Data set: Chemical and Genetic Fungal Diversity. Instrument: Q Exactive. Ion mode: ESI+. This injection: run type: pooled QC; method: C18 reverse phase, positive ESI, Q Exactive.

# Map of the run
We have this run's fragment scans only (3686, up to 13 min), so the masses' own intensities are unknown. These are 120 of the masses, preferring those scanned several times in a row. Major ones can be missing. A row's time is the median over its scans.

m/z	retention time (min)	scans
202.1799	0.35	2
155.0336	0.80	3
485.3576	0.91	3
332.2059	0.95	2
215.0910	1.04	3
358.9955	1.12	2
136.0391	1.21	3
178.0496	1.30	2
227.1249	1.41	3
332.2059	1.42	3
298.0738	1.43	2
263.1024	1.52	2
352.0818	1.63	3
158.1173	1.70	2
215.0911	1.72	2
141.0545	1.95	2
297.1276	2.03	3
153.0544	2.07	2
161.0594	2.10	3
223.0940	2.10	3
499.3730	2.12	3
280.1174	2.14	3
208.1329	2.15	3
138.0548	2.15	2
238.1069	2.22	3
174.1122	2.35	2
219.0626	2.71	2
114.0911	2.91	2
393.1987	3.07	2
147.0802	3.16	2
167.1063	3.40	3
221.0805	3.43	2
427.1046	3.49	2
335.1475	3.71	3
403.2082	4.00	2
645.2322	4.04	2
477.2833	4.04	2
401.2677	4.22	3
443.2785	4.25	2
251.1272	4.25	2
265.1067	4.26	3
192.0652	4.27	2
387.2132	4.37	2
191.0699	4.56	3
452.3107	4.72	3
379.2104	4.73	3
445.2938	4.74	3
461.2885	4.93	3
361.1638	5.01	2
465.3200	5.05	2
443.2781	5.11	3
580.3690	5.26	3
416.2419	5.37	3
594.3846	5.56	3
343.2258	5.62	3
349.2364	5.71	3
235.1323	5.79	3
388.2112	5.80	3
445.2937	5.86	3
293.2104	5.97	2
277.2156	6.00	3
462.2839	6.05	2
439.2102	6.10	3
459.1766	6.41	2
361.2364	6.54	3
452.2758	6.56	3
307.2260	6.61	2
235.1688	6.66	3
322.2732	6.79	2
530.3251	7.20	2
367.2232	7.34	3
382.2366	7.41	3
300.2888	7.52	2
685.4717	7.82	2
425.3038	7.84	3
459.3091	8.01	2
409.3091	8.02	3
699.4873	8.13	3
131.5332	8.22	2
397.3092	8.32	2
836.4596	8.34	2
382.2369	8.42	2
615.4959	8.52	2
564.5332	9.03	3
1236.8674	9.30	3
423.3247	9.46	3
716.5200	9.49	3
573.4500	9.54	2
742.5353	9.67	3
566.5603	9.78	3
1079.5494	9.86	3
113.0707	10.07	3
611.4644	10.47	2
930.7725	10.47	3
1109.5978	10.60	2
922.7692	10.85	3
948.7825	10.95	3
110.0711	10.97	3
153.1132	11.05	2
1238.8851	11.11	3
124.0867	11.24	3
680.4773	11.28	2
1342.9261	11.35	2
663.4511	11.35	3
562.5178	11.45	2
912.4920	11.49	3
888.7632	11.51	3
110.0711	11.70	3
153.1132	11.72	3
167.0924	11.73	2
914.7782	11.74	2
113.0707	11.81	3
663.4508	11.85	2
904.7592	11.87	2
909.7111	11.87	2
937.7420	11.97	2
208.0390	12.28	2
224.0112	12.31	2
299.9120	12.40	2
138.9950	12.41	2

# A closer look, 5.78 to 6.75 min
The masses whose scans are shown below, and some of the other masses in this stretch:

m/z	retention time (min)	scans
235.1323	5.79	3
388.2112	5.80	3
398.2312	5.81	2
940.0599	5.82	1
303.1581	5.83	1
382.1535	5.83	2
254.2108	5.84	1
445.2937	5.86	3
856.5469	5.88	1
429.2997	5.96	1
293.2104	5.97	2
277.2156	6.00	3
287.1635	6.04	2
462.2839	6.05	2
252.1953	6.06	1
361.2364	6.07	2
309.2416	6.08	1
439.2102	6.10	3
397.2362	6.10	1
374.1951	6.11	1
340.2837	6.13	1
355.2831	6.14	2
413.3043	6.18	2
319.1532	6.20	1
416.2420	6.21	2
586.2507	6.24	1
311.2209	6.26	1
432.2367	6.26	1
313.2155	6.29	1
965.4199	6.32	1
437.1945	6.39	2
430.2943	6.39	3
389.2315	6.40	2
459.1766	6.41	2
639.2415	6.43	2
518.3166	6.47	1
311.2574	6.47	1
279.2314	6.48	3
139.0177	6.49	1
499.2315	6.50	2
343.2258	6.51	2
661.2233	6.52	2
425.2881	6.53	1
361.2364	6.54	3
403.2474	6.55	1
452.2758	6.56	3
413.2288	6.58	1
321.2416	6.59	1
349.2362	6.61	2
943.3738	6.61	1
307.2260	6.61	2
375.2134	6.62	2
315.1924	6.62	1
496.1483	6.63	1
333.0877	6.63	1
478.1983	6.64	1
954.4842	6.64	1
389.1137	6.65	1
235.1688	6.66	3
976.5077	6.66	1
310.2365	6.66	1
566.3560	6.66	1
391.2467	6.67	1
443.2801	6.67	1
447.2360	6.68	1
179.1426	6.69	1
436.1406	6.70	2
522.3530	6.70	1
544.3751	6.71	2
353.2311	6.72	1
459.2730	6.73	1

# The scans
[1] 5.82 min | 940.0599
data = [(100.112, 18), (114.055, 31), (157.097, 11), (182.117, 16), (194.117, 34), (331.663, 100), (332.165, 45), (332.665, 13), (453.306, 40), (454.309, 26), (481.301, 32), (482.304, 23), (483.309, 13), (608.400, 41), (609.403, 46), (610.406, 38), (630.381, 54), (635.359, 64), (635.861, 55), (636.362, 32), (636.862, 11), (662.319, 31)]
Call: Fragments with one fitting formula: 157.097 C7H13N2O2+, 114.055 C5H8NO2+, 100.112 C6H14N+.

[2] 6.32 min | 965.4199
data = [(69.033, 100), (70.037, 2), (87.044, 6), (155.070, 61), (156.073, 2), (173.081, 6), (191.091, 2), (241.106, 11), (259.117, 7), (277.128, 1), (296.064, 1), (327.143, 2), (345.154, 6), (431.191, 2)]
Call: Ion formula probably C44H69O23+. Confidence 0.80.
Fragment ions: 69.033 = C4H5O+ | 87.044 = C4H7O2+ | 155.070 = C8H11O3+ | 173.081 = C8H13O4+ | 241.106 = C12H17O5+ | 259.117 = C12H19O6+ | 345.154 = C16H25O8+

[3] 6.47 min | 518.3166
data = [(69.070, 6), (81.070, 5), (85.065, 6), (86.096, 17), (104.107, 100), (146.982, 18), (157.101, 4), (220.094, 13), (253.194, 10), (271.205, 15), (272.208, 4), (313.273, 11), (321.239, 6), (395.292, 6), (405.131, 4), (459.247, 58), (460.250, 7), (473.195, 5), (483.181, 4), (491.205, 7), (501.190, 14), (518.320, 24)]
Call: Ion formula probably C22H48NO12+. This spectrum alone may not be enough to confirm it. Confidence 0.63.
Fragment ions: 69.070 = C5H9+ | 81.070 = C6H9+ | 85.065 = C5H9O+ | 157.101 = C12H13+ | 253.194 = C19H25+ | 271.205 = C19H27O+ | 313.273 = C19H37O3+ | 518.320 = C22H48NO12+ (precursor)

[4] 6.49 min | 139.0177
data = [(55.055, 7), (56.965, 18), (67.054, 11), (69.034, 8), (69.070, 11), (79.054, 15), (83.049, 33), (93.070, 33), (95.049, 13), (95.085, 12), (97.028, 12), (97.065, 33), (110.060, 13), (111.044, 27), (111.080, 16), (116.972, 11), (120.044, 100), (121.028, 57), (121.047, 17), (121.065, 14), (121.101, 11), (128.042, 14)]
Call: Reads as calcium adduct ion (CaC4H7N2O+). This scan alone may not settle the call. Confidence 0.77.

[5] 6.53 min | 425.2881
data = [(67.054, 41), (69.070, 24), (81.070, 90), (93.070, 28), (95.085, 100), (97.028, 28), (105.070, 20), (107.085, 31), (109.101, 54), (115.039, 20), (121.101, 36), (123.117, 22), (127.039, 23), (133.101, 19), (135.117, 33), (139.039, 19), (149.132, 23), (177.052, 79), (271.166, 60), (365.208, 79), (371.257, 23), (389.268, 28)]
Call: C24H41O6+; most likely C24H40O6 as [M+H]+. No structure assigned. Confidence 0.87.
Possible structures for C24H40O6 [M+H]+ (probability): AKML B, CC1CCCC=CCCCCCCCCC(O)C(O)C2OC2C(O)CC=CC(=O)O1 20% | not listed 80%
Fragment ions: 67.054 = C5H7+ | 69.070 = C5H9+ | 81.070 = C6H9+ | 93.070 = C7H9+ | 95.085 = C7H11+ | 97.028 = C5H5O2+ | 105.070 = C8H9+ | 107.085 = C8H11+ | 109.101 = C8H13+ | 115.039 = C5H7O3+ | 121.101 = C9H13+ | 123.117 = C9H15+ | 127.039 = C6H7O3+ | 133.101 = C10H13+ | 135.117 = C10H15+ | 139.039 = C7H7O3+ | 149.132 = C11H17+ | 371.257 = C24H35O3+ loss of 3 H2O | 389.268 = C24H37O4+ loss of 2 H2O

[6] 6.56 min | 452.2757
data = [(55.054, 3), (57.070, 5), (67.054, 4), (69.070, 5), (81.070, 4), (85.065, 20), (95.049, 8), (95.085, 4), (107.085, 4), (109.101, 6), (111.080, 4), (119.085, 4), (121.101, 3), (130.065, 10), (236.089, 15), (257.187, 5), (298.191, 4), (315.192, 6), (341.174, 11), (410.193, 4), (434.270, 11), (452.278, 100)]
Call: C26H39NNaO4+; most likely C26H39NO4 as [M+Na]+. No structure assigned. This scan alone may not settle the call. Confidence 0.87.
Fragment ions: 55.054 = C4H7+ | 57.070 = C4H9+ | 67.054 = C5H7+ | 69.070 = C5H9+ | 81.070 = C6H9+ | 85.065 = C5H9O+ | 95.049 = C6H7O+ | 95.085 = C7H11+ | 107.085 = C8H11+ | 109.101 = C8H13+ | 111.080 = C7H11O+ | 119.085 = C9H11+ | 121.101 = C9H13+ | 130.065 = C9H8N+ | 236.089 = C10H15NNaO4+ | 257.187 = C16H26NaO+ | 298.191 = C20H26O2+• | 315.192 = C18H28NaO3+ | 341.174 = C21H25O4+ | 452.278 = C26H39NNaO4+ (precursor)

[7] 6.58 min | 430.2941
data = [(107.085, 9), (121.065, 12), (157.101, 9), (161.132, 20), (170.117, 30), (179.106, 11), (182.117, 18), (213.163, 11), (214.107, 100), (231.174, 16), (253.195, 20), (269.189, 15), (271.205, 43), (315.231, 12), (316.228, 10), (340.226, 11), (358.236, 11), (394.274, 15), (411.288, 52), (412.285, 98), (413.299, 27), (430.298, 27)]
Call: Tentatively CCC(C)c1c(O)c(C(=O)C2C3C(C)CC(C)CC3C=CC2C2(C)OC2C)c(O)n1C (C26H39NO4, [M+H]+). Confidence 0.55.
Possible structures for C26H39NO4 [M+H]+ (probability): CCC(C)c1c(O)c(C(=O)C2C3C(C)CC(C)CC3C=CC2C2(C)OC2C)c(O)n1C 55% | C=C(C(C)O)C1C=CC2CC(C)CC(C)C2C1C(O)=C1C(=O)C(C(C)CC)N(C)C1=O 6% | CC1=CC2CC(C)CC(C)C2C(C(=O)C2=C(O)C(C(C)C)N(C)C2=O)C1C1(C)OC1C 5% | CC(C)CC1C(=O)C(=C(O)C2C3C(C)CC(C)CC3C=CC2C2(C)OC2C)C(=O)N1C 3% | not listed 31%
Fragment ions: 107.085 = C8H11+ | 121.065 = C8H9O+ | 157.101 = C12H13+ | 161.132 = C12H17+ | 170.117 = C9H16NO2+ | 179.106 = C11H15O2+ | 182.117 = C10H16NO2+ | 213.163 = C16H21+ | 214.107 = C10H16NO4+ | 231.174 = C16H23O+ | 253.195 = C19H25+ | 269.189 = C19H25O+ | 271.205 = C19H27O+ | 315.231 = C21H31O2+ | 340.226 = C22H30NO2+ loss of C4H10O2 | 358.236 = C22H32NO3+ loss of C4H8O | 394.274 = C26H36NO2+ loss of 2 H2O | 412.285 = C26H38NO3+ loss of H2O | 430.298 = C26H40NO4+ (precursor)

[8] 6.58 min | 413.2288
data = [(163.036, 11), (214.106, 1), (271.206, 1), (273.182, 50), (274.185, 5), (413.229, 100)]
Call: Tentatively Tricycloalternarene D, CC(=O)COC(C)CCCC(C)C1=CCC2(C)OC3=C(CC12)C(=O)C(O)CC3 or a related isomer (C23H34O5, [M+Na]+). Confidence 0.51.
Possible structures for C23H34O5 [M+Na]+ (probability): Tricycloalternarene D, CC(=O)COC(C)CCCC(C)C1=CCC2(C)OC3=C(CC12)C(=O)C(O)CC3 42% | CC(=O)OCC(C)CCCC(C)C1=CCC2(C)OC3=C(CC12)C(=O)C(O)CC3 10% | not listed 48%
Fragment ions: 163.036 = C7H8NaO3+ | 273.182 = C16H26NaO2+ | 413.229 = C23H34NaO5+ (precursor)

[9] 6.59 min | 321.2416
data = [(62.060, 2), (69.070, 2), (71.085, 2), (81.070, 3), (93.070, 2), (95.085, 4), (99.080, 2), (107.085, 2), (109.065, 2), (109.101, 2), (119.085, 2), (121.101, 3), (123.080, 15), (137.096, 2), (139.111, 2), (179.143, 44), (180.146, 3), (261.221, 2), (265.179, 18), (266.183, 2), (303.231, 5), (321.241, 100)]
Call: Tentatively the lipid FA 20:4;O (C20H32O3, [M+H]+). Confidence 0.53.
Fragment ions: 69.070 = C5H9+ | 71.085 = C5H11+ | 81.070 = C6H9+ | 93.070 = C7H9+ | 95.085 = C7H11+ | 99.080 = C6H11O+ | 107.085 = C8H11+ | 109.065 = C7H9O+ | 109.101 = C8H13+ | 119.085 = C9H11+ | 121.101 = C9H13+ | 123.080 = C8H11O+ | 137.096 = C9H13O+ | 179.143 = C12H19O+ | 265.179 = C16H25O3+ loss of C4H8 | 303.231 = C20H31O2+ loss of H2O | 321.241 = C20H33O3+ (precursor)

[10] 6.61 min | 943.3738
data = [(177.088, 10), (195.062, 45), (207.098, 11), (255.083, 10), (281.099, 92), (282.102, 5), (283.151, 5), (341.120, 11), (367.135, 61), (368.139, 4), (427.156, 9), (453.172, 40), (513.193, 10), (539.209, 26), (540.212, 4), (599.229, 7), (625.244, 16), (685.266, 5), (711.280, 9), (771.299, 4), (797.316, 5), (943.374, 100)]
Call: C42H64NaO22+; most likely C42H64O22 as [M+Na]+. No structure assigned. Confidence 0.75.
Possible structures for C42H64O22 [M+Na]+ (probability): CC(=O)OC(C)CC(=O)OC(C)CC(=O)OC(C)CC(=O)OC(C)CC(=O)OC(C)CC(=O)OC(C)CC(=O)OC(C)CC(=O)OC(C)CC(=O)OC(C)CC(=O)OC(C)CC(=O)O (in silico) 18% | not listed 82%
Fragment ions: 177.088 = C9H14NaO2+ | 195.062 = C8H12NaO4+ | 207.098 = C10H16NaO3+ | 255.083 = C10H16NaO6+ | 281.099 = C12H18NaO6+ | 283.151 = C13H24NaO5+ | 341.120 = C14H22NaO8+ | 367.135 = C16H24NaO8+ | 427.156 = C18H28NaO10+ | 453.172 = C20H30NaO10+ | 513.193 = C22H34NaO12+ | 539.209 = C24H36NaO12+ | 599.229 = C26H40NaO14+ | 625.244 = C28H42NaO14+ | 685.266 = C30H46NaO16+ | 711.280 = C32H48NaO16+ | 797.316 = C36H54NaO18+ | 943.374 = C42H64NaO22+ (precursor)

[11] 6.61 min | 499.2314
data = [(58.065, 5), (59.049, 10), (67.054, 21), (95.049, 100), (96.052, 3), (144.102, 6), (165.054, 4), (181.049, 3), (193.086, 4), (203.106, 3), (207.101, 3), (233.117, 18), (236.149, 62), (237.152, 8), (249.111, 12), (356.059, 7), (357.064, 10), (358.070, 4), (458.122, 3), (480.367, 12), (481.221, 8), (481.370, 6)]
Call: C28H35O8+; most likely C28H34O8 as [M+H]+. No structure assigned. Confidence 0.76.
Possible structures for C28H34O8 [M+H]+ (probability): Bisvertinol, CC=CC=CC(=O)C1=C(O)C2(C)C3C(C(=O)C=CC=CC)=C(O)C(C)=C(O)C3(C)OC2(O)C(C)(O)C1 16% | CC=CC=CC(O)=C1CC2(C)C3C(=C(O)C=CC=CC)C(O)=C(C)C(=O)C3(C)OC2(O)C(C)(O)C1=O 7% | CC=CC=CC(O)=C1C(=O)C(C)=C(O)C2(C)OC3(O)C(C)(O)CC4=C(OC(C=CC)CC4=O)C3(C)C12 5% | CC=CC=CC(=O)C1C(=O)C2(C)C(=O)C(C)(O)C1C(C1(C)OC(=O)C(C)C1=O)C2C(=O)CCC=CC 4% | not listed 68%
Fragment ions: 59.049 = C3H7O+ | 67.054 = C5H7+ | 95.049 = C6H7O+ | 233.117 = C14H17O3+ | 249.111 = C14H17O4+ | 481.221 = C28H33O7+ loss of H2O

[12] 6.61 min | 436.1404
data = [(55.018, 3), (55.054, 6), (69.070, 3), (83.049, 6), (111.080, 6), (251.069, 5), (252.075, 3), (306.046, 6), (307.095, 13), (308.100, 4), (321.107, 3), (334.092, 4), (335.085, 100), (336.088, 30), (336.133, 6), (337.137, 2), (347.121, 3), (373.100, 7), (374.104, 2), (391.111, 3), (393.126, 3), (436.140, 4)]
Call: Fragments with one fitting formula: 111.080 C7H11O+, 83.049 C5H7O+, 55.054 C4H7+.

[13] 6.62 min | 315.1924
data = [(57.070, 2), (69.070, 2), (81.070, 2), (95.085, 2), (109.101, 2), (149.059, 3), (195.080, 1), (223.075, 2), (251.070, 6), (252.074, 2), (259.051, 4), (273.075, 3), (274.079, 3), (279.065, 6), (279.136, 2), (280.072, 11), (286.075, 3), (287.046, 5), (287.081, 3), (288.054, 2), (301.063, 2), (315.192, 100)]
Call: Ion formula probably C18H28NaO3+. This scan alone may not settle the call.

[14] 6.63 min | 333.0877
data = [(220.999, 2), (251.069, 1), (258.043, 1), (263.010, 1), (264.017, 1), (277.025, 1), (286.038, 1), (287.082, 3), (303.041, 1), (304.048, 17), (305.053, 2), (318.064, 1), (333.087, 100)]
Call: Reads as metal adduct ion. Confidence 0.68.

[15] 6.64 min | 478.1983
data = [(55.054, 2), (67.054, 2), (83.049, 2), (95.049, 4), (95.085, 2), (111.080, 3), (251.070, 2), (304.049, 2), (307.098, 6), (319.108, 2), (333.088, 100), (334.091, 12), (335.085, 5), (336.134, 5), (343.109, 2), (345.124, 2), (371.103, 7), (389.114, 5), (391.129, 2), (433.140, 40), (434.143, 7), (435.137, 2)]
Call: Formula candidates: C24H33NO7P+, score 0.40. Mass differences fit C2H7N to 433.140.

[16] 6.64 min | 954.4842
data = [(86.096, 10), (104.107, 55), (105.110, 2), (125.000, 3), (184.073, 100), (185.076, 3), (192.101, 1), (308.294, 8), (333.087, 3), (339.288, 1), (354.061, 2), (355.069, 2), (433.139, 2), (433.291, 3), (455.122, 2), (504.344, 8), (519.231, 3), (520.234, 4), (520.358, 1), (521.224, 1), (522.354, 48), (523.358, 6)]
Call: Fragments with one fitting formula: 104.107 C5H14NO+, 86.096 C5H12N+. Possible markers: 104.107 (choline).

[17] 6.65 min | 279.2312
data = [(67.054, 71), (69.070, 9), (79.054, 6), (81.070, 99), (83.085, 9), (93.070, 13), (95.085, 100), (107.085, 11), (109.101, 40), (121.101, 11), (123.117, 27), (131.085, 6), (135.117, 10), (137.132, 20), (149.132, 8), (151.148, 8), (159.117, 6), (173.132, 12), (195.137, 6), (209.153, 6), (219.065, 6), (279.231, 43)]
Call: The ion is C18H31O2+. Confidence 1.00. Likely class: Fatty Acyls.
Fragment ions: 67.054 = C5H7+ | 69.070 = C5H9+ | 79.054 = C6H7+ | 81.070 = C6H9+ | 83.085 = C6H11+ | 93.070 = C7H9+ | 95.085 = C7H11+ | 107.085 = C8H11+ | 109.101 = C8H13+ | 121.101 = C9H13+ | 123.117 = C9H15+ | 131.085 = C10H11+ | 135.117 = C10H15+ | 137.132 = C10H17+ | 149.132 = C11H17+ | 151.148 = C11H19+ | 195.137 = C12H19O2+ loss of C6H12 | 209.153 = C13H21O2+ loss of C5H10 | 279.231 = C18H31O2+ (precursor)

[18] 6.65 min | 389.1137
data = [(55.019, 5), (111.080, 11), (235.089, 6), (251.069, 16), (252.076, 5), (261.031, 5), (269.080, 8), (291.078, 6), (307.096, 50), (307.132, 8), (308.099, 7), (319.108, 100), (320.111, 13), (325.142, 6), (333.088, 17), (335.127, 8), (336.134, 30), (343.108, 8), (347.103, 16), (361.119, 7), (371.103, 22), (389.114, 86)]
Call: C21H22ClO5+; most likely C21H21ClO5 as [M+H]+. No structure assigned. Confidence 0.86.
Fragment ions: 55.019 = C3H3O+ | 111.080 = C7H11O+ | 235.089 = C14H16ClO+ | 251.069 = C16H11O3+ | 261.031 = C14H10ClO3+ | 269.080 = C16H13O4+ | 291.078 = C16H16ClO3+ loss of C5H6O2 | 307.096 = C19H15O4+ | 307.132 = C20H19O3+ loss of CH3ClO2 | 319.108 = C18H20ClO3+ loss of C3H2O2 | 325.142 = C20H21O4+ loss of CHClO | 333.088 = C18H18ClO4+ loss of C3H4O | 335.127 = C21H19O4+ | 336.134 = C21H20O4+• | 343.108 = C20H20ClO3+ loss of CH2O2 | 347.103 = C19H20ClO4+ loss of C2H2O | 361.119 = C20H22ClO4+ loss of CO | 371.103 = C21H20ClO4+ loss of H2O | 389.114 = C21H22ClO5+ (precursor)

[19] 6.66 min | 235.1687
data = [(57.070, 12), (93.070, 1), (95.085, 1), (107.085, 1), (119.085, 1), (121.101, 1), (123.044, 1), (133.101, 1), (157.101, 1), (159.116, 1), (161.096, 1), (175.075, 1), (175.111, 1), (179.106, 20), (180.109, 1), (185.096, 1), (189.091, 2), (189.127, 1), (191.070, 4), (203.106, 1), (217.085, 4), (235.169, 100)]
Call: C15H23O2+; most likely C15H22O2 as [M+H]+. No structure assigned. Confidence 0.96.
Possible structures for C15H22O2 [M+H]+ (probability): 3,5-Ditert-butyl-4-hydroxybenzaldehyde, CC(C)(C)c1cc(C=O)cc(C(C)(C)C)c1O 38% | 3,5-Di-tert-butylsalicylaldehyde, CC(C)(C)c1cc(C=O)c(O)c(C(C)(C)C)c1 19% | 3,5-Di-tert-butylbenzoic acid, CC(C)(C)c1cc(C(=O)O)cc(C(C)(C)C)c1 4% | not listed 39%
Fragment ions: 57.070 = C4H9+ | 93.070 = C7H9+ | 107.085 = C8H11+ | 123.044 = C7H7O2+ | 157.101 = C12H13+ | 159.116 = C12H15+ loss of C3H8O2 | 161.096 = C11H13O+ loss of C4H10O | 175.111 = C12H15O+ loss of C3H8O | 179.106 = C11H15O2+ loss of C4H8 | 235.169 = C15H23O2+ (precursor)

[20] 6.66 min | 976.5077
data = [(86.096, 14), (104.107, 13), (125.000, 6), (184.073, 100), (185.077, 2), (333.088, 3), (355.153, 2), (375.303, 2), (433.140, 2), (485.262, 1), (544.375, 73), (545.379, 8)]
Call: Fragments with one fitting formula: 104.107 C5H14NO+, 86.096 C5H12N+.

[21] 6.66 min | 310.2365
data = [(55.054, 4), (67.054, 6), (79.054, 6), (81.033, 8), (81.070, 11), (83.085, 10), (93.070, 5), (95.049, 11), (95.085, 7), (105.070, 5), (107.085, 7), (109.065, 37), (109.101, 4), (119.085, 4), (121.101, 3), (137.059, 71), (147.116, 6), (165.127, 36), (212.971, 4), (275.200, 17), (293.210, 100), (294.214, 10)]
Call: The ion is C18H32NO3+. Confidence 0.99.
Fragment ions: 67.054 = C5H7+ | 79.054 = C6H7+ | 81.033 = C5H5O+ | 81.070 = C6H9+ | 83.085 = C6H11+ | 93.070 = C7H9+ | 95.049 = C6H7O+ | 95.085 = C7H11+ | 105.070 = C8H9+ | 107.085 = C8H11+ | 109.065 = C7H9O+ | 137.059 = C8H9O2+ | 147.116 = C11H15+ | 165.127 = C11H17O+ | 275.200 = C18H27O2+ loss of H2O + NH3 | 293.210 = C18H29O3+ loss of NH3

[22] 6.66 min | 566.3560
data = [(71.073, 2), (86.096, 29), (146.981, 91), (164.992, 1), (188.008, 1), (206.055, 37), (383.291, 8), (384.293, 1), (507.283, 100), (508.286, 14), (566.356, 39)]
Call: The ion is C29H54NNaO6P+. Another ion of the same compound would help confirm this. Confidence 0.94.
Fragment ions: 86.096 = C5H12N+ | 146.981 = C2H5NaO4P+ | 206.055 = C5H14NNaO4P+ | 507.283 = C26H45NaO6P+ loss of C3H9N | 566.356 = C29H54NNaO6P+ (precursor)

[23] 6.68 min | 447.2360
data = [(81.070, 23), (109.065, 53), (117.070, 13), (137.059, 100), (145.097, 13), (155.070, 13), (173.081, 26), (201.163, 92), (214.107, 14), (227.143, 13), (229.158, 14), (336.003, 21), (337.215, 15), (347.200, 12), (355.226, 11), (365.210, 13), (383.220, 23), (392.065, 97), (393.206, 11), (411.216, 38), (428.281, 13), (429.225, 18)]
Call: The ion is C25H35O7+. Confidence 0.98.
Fragment ions: 81.070 = C6H9+ | 109.065 = C7H9O+ | 117.070 = C9H9+ | 137.059 = C8H9O2+ | 155.070 = C8H11O3+ | 173.081 = C8H13O4+ | 201.163 = C15H21+ | 227.143 = C16H19O+ | 229.158 = C16H21O+ | 337.215 = C23H29O2+ | 347.200 = C24H27O2+ | 355.226 = C23H31O3+ loss of C2H4O4 | 365.210 = C24H29O3+ | 383.220 = C24H31O4+ loss of CH2O2 + H2O | 393.206 = C25H29O4+ loss of 3 H2O | 411.216 = C25H31O5+ loss of 2 H2O | 429.225 = C25H33O6+ loss of H2O

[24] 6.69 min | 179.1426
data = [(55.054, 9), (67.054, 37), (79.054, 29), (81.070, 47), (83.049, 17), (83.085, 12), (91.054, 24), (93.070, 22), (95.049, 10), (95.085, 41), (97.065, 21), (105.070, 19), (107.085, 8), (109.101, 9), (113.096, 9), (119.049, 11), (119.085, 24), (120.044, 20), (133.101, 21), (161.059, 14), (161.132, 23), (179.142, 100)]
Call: The ion is C12H19O+. Confidence 0.99.
Fragment ions: 55.054 = C4H7+ | 67.054 = C5H7+ | 79.054 = C6H7+ | 81.070 = C6H9+ loss of C6H10O | 83.049 = C5H7O+ loss of C7H12 | 83.085 = C6H11+ loss of C6H8O | 91.054 = C7H7+ loss of C5H12O | 93.070 = C7H9+ loss of C5H10O | 95.049 = C6H7O+ loss of C6H12 | 95.085 = C7H11+ loss of C5H8O | 97.065 = C6H9O+ loss of C6H10 | 105.070 = C8H9+ loss of C4H10O | 107.085 = C8H11+ loss of C4H8O | 109.101 = C8H13+ loss of C4H6O | 113.096 = C7H13O+ loss of C5H6 | 119.085 = C9H11+ loss of C3H8O | 133.101 = C10H13+ loss of C2H6O | 161.132 = C12H17+ loss of H2O | 179.142 = C12H19O+ (precursor)

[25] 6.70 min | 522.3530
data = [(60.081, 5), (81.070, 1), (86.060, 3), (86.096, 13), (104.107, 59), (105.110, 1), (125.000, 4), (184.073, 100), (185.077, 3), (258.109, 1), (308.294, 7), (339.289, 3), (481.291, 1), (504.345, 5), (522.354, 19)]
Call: LPC 18:1, C26H52NO7P, [M+H]+; lysophosphatidylcholine by its class-specific fragments. The chain is known only by its carbons and double bonds.
Fragment ions: 60.081 = C3H10N+ | 86.096 = C5H12N+ | 104.107 = C5H14NO+ | 125.000 = C2H6O4P+ | 184.073 = C5H15NO4P+ | 308.294 = C20H38NO+ | 504.345 = C26H51NO6P+ loss of H2O | 522.354 = C26H53NO7P+ (precursor)

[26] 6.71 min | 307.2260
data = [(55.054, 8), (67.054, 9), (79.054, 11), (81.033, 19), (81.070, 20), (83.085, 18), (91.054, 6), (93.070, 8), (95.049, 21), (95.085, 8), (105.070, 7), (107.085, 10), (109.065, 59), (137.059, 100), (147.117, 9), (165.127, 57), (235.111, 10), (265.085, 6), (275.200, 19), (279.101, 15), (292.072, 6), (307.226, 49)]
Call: The ion is C19H31O3+. Confidence 1.00.
Fragment ions: 55.054 = C4H7+ | 67.054 = C5H7+ | 79.054 = C6H7+ | 81.033 = C5H5O+ | 81.070 = C6H9+ | 83.085 = C6H11+ | 91.054 = C7H7+ | 93.070 = C7H9+ | 95.049 = C6H7O+ | 95.085 = C7H11+ | 105.070 = C8H9+ | 107.085 = C8H11+ | 109.065 = C7H9O+ | 137.059 = C8H9O2+ | 147.117 = C11H15+ | 165.127 = C11H17O+ | 275.200 = C18H27O2+ loss of CH4O | 307.226 = C19H31O3+ (precursor)

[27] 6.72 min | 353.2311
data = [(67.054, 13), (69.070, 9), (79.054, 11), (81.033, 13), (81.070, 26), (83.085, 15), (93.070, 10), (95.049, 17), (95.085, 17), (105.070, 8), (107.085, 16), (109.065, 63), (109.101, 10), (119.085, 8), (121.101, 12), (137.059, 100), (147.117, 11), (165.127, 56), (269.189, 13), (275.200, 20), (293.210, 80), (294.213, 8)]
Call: C20H33O5+; most likely C20H32O5 as [M+H]+. No structure assigned. Confidence 0.84.
Fragment ions: 67.054 = C5H7+ | 69.070 = C5H9+ | 79.054 = C6H7+ | 81.033 = C5H5O+ | 81.070 = C6H9+ | 83.085 = C6H11+ | 93.070 = C7H9+ | 95.049 = C6H7O+ | 95.085 = C7H11+ | 105.070 = C8H9+ | 107.085 = C8H11+ | 109.065 = C7H9O+ | 109.101 = C8H13+ | 119.085 = C9H11+ | 121.101 = C9H13+ | 137.059 = C8H9O2+ | 147.117 = C11H15+ | 165.127 = C11H17O+ | 269.189 = C19H25O+ | 275.200 = C18H27O2+ loss of C2H6O3 | 293.210 = C18H29O3+ loss of C2H4O2

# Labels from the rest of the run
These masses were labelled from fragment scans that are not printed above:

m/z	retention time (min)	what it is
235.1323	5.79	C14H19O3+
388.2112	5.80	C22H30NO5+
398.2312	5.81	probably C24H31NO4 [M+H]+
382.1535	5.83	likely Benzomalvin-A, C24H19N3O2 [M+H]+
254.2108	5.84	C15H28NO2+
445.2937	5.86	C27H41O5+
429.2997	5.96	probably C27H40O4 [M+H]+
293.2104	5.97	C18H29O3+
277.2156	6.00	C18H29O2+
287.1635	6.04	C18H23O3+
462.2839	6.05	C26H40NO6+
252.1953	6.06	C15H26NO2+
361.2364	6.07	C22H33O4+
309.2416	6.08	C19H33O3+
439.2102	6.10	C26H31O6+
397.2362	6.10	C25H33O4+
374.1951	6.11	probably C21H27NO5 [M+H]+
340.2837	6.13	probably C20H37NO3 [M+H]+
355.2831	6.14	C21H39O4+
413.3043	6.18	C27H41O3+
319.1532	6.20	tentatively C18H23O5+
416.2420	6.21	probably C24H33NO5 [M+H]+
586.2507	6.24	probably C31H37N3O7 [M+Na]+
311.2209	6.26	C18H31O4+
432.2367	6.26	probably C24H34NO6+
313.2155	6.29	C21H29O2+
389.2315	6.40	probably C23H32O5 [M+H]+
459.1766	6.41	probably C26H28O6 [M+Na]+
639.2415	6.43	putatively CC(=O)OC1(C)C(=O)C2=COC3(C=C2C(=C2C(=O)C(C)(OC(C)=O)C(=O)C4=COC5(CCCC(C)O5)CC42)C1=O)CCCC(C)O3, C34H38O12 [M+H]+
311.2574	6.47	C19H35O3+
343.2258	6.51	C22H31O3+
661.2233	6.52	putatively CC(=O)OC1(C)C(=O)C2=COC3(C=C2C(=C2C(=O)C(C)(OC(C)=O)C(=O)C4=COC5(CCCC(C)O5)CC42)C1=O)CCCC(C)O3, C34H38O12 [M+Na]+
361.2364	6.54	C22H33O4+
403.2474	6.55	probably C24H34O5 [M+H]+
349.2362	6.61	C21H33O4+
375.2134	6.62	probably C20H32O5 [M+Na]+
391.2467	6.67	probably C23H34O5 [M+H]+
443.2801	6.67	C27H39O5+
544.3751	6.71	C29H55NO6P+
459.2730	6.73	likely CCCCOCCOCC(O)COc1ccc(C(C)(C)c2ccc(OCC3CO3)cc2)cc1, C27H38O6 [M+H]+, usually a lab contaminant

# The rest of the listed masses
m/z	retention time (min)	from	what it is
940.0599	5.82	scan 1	unknown
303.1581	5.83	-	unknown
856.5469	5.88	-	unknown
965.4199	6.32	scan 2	tentatively C44H69O23+
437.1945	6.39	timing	probably [M+H]+ of the molecule that gives 459.1766 (C26H28O6)
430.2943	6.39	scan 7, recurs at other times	tentatively CCC(C)c1c(O)c(C(=O)C2C3C(C)CC(C)CC3C=CC2C2(C)OC2C)c(O)n1C, C26H39NO4 [M+H]+ (perhaps background, or a peak's tail)
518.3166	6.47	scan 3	tentatively C22H48NO12+
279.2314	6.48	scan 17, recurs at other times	C18H31O2+ (perhaps background, or a peak's tail)
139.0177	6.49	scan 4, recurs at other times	probably a calcium adduct ion (perhaps background, or a peak's tail)
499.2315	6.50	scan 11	probably C28H34O8 [M+H]+
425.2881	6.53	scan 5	probably C24H40O6 [M+H]+
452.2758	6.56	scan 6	probably C26H39NO4 [M+Na]+
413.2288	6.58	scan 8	tentatively Tricycloalternarene D or an isomer, C23H34O5 [M+Na]+
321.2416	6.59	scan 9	tentatively FA 20:4;O, C20H32O3 [M+H]+
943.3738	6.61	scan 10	probably C42H64O22 [M+Na]+
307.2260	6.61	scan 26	C19H31O3+
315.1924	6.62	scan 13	tentatively C18H28NaO3+
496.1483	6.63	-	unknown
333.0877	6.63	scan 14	probably a metal adduct ion
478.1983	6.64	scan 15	unknown
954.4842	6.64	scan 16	unknown
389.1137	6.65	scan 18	probably C21H21ClO5 [M+H]+
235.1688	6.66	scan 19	probably C15H22O2 [M+H]+
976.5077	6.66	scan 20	unknown
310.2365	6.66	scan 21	C18H32NO3+
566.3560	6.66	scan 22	probably C29H54NNaO6P+
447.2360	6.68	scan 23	C25H35O7+
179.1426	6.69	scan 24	C12H19O+
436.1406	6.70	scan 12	unknown
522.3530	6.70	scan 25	LPC 18:1, C26H52NO7P [M+H]+
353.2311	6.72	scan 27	probably C20H32O5 [M+H]+

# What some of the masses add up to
- At 6.41 min, 2 masses probably come from one molecule, C26H28O6: 459.1766 [M+Na]+ and 437.1945 [M+H]+.